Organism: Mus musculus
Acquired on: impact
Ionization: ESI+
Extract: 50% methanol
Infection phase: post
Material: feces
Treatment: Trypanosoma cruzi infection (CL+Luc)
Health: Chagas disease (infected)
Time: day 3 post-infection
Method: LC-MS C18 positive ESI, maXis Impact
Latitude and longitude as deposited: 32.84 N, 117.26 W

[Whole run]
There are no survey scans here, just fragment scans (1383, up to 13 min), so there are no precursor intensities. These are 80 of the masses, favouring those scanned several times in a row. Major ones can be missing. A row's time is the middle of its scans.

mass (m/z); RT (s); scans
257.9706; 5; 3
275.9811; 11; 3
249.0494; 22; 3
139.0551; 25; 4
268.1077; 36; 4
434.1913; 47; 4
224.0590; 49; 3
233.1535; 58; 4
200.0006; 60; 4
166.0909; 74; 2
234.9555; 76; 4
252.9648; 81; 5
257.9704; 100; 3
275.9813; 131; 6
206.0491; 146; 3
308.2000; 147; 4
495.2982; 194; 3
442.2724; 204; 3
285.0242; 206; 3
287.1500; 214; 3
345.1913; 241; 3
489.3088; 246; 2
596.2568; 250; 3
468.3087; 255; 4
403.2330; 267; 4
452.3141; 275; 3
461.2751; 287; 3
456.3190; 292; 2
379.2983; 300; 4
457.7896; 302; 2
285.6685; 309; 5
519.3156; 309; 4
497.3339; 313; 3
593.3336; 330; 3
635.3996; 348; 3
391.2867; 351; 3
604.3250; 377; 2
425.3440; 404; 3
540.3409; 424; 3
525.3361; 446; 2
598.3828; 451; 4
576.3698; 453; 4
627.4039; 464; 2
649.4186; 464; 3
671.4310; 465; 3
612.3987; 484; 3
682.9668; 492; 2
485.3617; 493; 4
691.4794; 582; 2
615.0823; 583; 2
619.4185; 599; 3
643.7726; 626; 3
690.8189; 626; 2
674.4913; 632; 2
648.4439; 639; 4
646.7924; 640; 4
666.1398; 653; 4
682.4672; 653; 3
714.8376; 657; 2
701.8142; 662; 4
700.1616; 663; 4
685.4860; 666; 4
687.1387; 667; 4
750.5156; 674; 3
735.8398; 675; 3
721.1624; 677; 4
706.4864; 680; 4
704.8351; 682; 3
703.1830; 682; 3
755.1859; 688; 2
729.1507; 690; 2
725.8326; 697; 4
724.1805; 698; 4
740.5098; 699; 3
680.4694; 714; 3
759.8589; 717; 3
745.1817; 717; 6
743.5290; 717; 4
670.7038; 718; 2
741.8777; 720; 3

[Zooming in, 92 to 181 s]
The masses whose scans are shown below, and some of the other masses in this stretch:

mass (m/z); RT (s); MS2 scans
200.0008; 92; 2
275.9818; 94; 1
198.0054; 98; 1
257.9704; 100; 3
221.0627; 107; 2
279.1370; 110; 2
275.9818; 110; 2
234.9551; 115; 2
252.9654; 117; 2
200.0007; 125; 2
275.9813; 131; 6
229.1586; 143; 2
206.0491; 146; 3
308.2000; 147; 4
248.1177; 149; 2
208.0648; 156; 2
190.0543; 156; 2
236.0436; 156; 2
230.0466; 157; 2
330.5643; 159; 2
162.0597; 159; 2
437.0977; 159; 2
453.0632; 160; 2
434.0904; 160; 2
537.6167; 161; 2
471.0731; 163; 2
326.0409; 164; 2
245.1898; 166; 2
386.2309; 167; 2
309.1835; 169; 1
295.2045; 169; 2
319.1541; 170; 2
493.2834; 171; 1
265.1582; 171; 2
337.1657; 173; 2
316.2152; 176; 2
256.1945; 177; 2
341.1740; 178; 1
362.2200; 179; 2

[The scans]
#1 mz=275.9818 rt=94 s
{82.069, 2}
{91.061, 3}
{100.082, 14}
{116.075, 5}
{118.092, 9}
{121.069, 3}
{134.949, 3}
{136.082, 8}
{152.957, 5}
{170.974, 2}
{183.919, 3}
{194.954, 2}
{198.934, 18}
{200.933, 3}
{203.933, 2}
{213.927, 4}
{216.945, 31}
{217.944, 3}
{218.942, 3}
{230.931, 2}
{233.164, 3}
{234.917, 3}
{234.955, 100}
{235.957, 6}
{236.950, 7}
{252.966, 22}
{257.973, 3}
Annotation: Reads as inorganic or metal-containing ion. Confidence 0.80.

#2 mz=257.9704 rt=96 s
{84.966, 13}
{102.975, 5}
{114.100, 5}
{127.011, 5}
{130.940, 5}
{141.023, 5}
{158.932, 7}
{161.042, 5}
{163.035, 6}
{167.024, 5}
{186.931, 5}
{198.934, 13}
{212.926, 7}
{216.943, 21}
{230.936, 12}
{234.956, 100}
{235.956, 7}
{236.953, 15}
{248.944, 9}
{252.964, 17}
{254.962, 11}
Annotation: Reads as inorganic or metal-containing ion. Confidence 0.80.

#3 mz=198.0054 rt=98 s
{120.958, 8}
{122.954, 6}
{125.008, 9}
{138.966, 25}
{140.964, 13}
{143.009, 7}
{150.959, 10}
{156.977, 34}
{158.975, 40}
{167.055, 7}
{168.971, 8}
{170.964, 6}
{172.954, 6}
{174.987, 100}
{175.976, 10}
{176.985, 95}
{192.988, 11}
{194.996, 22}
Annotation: Reads as inorganic or metal-containing ion. Confidence 0.80.

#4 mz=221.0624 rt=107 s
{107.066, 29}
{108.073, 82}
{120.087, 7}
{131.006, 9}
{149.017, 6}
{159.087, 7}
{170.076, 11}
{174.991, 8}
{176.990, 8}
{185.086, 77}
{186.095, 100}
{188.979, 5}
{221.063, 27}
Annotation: Tentative composition C9H15Cl2N2+. A better scan would help confirm this. Confidence 0.71.
Annotated peaks: 221.063 precursor | 185.086 C9H14ClN2+

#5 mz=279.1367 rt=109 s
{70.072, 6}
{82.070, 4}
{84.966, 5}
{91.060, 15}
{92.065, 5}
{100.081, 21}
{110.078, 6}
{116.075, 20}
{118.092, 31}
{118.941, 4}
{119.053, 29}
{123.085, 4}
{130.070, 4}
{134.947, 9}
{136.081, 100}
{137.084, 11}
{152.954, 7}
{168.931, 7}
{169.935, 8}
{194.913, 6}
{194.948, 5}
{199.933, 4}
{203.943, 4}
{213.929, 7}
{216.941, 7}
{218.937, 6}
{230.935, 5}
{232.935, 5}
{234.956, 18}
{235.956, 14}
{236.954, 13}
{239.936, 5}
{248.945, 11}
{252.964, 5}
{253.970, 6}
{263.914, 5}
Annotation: Tentative composition C14H19N2O4+. A better scan would help confirm this. Much of the strong signal is not assigned to this ion.

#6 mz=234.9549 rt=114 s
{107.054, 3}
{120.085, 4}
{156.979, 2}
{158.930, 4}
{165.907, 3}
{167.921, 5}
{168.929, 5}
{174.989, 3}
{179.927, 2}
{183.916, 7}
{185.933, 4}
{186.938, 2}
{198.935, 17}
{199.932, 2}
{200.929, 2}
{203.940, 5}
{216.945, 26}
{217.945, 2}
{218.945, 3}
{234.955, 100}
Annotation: Reads as inorganic or metal-containing ion. Confidence 0.80.

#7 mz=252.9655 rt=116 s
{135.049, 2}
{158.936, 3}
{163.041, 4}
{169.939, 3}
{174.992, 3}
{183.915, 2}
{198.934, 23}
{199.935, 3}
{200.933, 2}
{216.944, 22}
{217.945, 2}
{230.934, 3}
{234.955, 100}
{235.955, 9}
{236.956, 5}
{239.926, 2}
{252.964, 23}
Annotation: Reads as inorganic or metal-containing ion. Confidence 0.80.

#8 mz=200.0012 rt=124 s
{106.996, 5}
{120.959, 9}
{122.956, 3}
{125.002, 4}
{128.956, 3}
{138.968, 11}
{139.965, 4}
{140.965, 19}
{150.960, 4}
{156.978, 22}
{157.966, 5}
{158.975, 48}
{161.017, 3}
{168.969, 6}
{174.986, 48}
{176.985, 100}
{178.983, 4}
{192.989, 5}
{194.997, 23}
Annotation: Reads as inorganic or metal-containing ion. Confidence 0.80.

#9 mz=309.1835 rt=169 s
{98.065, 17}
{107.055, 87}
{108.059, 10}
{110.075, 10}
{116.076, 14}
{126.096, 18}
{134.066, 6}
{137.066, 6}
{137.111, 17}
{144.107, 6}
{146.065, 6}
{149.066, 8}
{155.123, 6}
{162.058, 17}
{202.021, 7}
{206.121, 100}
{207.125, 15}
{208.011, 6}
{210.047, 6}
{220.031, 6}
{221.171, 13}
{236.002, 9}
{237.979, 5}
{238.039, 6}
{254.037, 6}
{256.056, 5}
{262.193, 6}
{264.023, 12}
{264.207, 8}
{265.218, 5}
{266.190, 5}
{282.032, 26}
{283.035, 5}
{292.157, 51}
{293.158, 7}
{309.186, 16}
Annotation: Tentative composition C16H25N2O4+. A better scan would help confirm this. Much of the strong signal is not assigned to this ion.

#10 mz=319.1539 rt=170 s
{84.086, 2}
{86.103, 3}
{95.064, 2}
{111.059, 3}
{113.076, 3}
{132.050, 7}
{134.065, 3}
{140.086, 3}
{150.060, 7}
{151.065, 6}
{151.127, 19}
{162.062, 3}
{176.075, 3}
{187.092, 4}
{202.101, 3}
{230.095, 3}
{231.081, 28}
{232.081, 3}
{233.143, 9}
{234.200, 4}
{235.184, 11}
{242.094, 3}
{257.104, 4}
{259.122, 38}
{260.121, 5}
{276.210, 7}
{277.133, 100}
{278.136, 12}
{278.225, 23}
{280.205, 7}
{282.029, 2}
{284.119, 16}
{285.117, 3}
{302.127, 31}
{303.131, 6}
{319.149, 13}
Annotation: Tentative composition C14H19N6O3+. A better scan would help confirm this. Confidence 0.72.
Annotated peaks: 302.127 C14H16N5O3+ | 277.133 C13H17N4O3+ | 259.122 C13H15N4O2+ | 233.143 C12H17N4O+

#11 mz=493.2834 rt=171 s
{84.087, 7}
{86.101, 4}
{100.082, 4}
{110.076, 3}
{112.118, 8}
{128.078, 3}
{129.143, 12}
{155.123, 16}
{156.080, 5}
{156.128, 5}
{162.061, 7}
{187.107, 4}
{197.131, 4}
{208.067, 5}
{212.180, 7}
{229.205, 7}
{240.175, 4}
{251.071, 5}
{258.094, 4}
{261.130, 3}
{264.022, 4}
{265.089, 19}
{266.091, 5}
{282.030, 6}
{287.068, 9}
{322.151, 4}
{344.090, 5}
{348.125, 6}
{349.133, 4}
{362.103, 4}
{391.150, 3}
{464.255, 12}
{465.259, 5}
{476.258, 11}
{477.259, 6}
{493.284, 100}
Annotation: The ion is C28H37N4O4+. A better scan would help confirm this.

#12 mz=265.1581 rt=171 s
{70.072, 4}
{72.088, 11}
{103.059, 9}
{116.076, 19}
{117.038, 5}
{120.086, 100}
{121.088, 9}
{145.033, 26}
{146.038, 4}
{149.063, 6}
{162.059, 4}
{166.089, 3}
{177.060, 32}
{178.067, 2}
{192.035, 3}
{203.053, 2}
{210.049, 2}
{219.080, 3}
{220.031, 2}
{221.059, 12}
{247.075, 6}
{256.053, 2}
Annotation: Likely formula C14H20N2O3 ([M+H]+, ion C14H21N2O3+). Much of the strong signal is not assigned to this ion.

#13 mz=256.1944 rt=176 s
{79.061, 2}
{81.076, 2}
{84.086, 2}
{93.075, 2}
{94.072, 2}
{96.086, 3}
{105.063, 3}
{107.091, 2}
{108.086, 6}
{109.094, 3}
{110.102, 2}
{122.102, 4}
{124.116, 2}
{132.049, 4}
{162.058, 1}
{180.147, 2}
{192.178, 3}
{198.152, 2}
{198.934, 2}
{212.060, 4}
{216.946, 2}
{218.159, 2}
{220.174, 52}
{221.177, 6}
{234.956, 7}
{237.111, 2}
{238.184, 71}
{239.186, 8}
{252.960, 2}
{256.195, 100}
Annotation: Tentative composition C14H26NO3+. A better scan would help confirm this.

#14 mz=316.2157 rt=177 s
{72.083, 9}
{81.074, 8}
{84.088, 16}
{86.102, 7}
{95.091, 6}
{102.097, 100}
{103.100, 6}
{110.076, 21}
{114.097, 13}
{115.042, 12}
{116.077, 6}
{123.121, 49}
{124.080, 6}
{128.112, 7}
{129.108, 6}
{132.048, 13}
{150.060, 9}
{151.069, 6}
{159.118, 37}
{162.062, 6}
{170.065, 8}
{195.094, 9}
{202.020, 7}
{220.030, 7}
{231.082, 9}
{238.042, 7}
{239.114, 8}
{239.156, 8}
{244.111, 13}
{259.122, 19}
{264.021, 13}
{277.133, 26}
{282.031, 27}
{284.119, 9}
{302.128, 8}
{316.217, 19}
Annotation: Tentative composition C16H30NO5+. A better scan would help confirm this. Much of the strong signal is not assigned to this ion.

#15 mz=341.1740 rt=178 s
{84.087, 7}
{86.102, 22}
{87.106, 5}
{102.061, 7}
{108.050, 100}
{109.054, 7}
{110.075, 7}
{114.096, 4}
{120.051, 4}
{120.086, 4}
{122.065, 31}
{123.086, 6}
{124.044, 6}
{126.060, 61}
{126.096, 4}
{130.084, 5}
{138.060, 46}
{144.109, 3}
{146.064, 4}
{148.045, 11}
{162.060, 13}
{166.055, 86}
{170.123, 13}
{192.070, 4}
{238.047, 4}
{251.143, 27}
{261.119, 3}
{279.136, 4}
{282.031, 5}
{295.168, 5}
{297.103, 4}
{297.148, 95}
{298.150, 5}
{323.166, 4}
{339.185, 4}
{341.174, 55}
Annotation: Reads as metal adduct ion. Confidence 0.56.

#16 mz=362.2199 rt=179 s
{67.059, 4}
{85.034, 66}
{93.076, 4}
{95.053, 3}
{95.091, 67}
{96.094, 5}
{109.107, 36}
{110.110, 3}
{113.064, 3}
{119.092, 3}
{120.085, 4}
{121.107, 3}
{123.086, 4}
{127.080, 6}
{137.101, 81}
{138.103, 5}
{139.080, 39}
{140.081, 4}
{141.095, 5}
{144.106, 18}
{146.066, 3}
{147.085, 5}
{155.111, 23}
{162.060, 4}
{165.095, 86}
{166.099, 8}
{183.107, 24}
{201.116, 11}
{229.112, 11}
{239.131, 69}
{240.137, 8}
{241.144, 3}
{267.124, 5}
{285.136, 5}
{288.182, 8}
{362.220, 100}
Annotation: Tentative composition C17H32NO7+. Much of the strong signal is not assigned to this ion.

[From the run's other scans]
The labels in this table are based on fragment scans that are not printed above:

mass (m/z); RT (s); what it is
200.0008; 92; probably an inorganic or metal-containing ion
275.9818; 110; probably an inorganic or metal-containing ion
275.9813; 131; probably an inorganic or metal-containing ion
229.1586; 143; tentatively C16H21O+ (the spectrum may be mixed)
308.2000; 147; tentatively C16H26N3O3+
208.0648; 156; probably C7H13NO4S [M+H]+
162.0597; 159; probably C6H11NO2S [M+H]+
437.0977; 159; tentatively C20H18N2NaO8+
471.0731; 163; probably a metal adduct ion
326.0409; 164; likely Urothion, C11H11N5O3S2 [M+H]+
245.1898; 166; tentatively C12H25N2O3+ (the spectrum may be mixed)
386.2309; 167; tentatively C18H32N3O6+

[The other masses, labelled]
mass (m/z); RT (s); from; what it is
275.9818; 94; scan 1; probably an inorganic or metal-containing ion
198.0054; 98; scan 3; probably an inorganic or metal-containing ion
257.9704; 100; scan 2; probably an inorganic or metal-containing ion
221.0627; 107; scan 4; tentatively C9H15Cl2N2+
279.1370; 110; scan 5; tentatively C14H19N2O4+ (the spectrum may be mixed)
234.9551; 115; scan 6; probably an inorganic or metal-containing ion
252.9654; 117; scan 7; probably an inorganic or metal-containing ion
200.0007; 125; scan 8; probably an inorganic or metal-containing ion
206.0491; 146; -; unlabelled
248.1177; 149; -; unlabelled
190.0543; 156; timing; probably [M+H-H2O]+ of the molecule that gives 208.0648 (C7H13NO4S)
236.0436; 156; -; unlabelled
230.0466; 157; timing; probably [M+Na]+ of the molecule that gives 208.0648 (C7H13NO4S)
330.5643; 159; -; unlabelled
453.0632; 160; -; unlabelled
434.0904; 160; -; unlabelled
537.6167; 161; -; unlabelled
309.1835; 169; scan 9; tentatively C16H25N2O4+ (the spectrum may be mixed)
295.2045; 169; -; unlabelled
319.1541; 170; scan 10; tentatively C14H19N6O3+
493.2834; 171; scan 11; probably C28H37N4O4+
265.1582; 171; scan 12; probably C14H20N2O3 [M+H]+ (the spectrum may be mixed)
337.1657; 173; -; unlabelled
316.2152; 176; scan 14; tentatively C16H30NO5+ (the spectrum may be mixed)
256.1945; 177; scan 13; tentatively C14H26NO3+
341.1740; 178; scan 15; probably a metal adduct ion
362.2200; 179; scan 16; tentatively C17H32NO7+ (the spectrum may be mixed)

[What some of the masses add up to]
- At 156 s, 3 masses probably come from one molecule, C7H13NO4S: 208.0648 [M+H]+, 230.0466 [M+Na]+ and 190.0543 [M+H-H2O]+.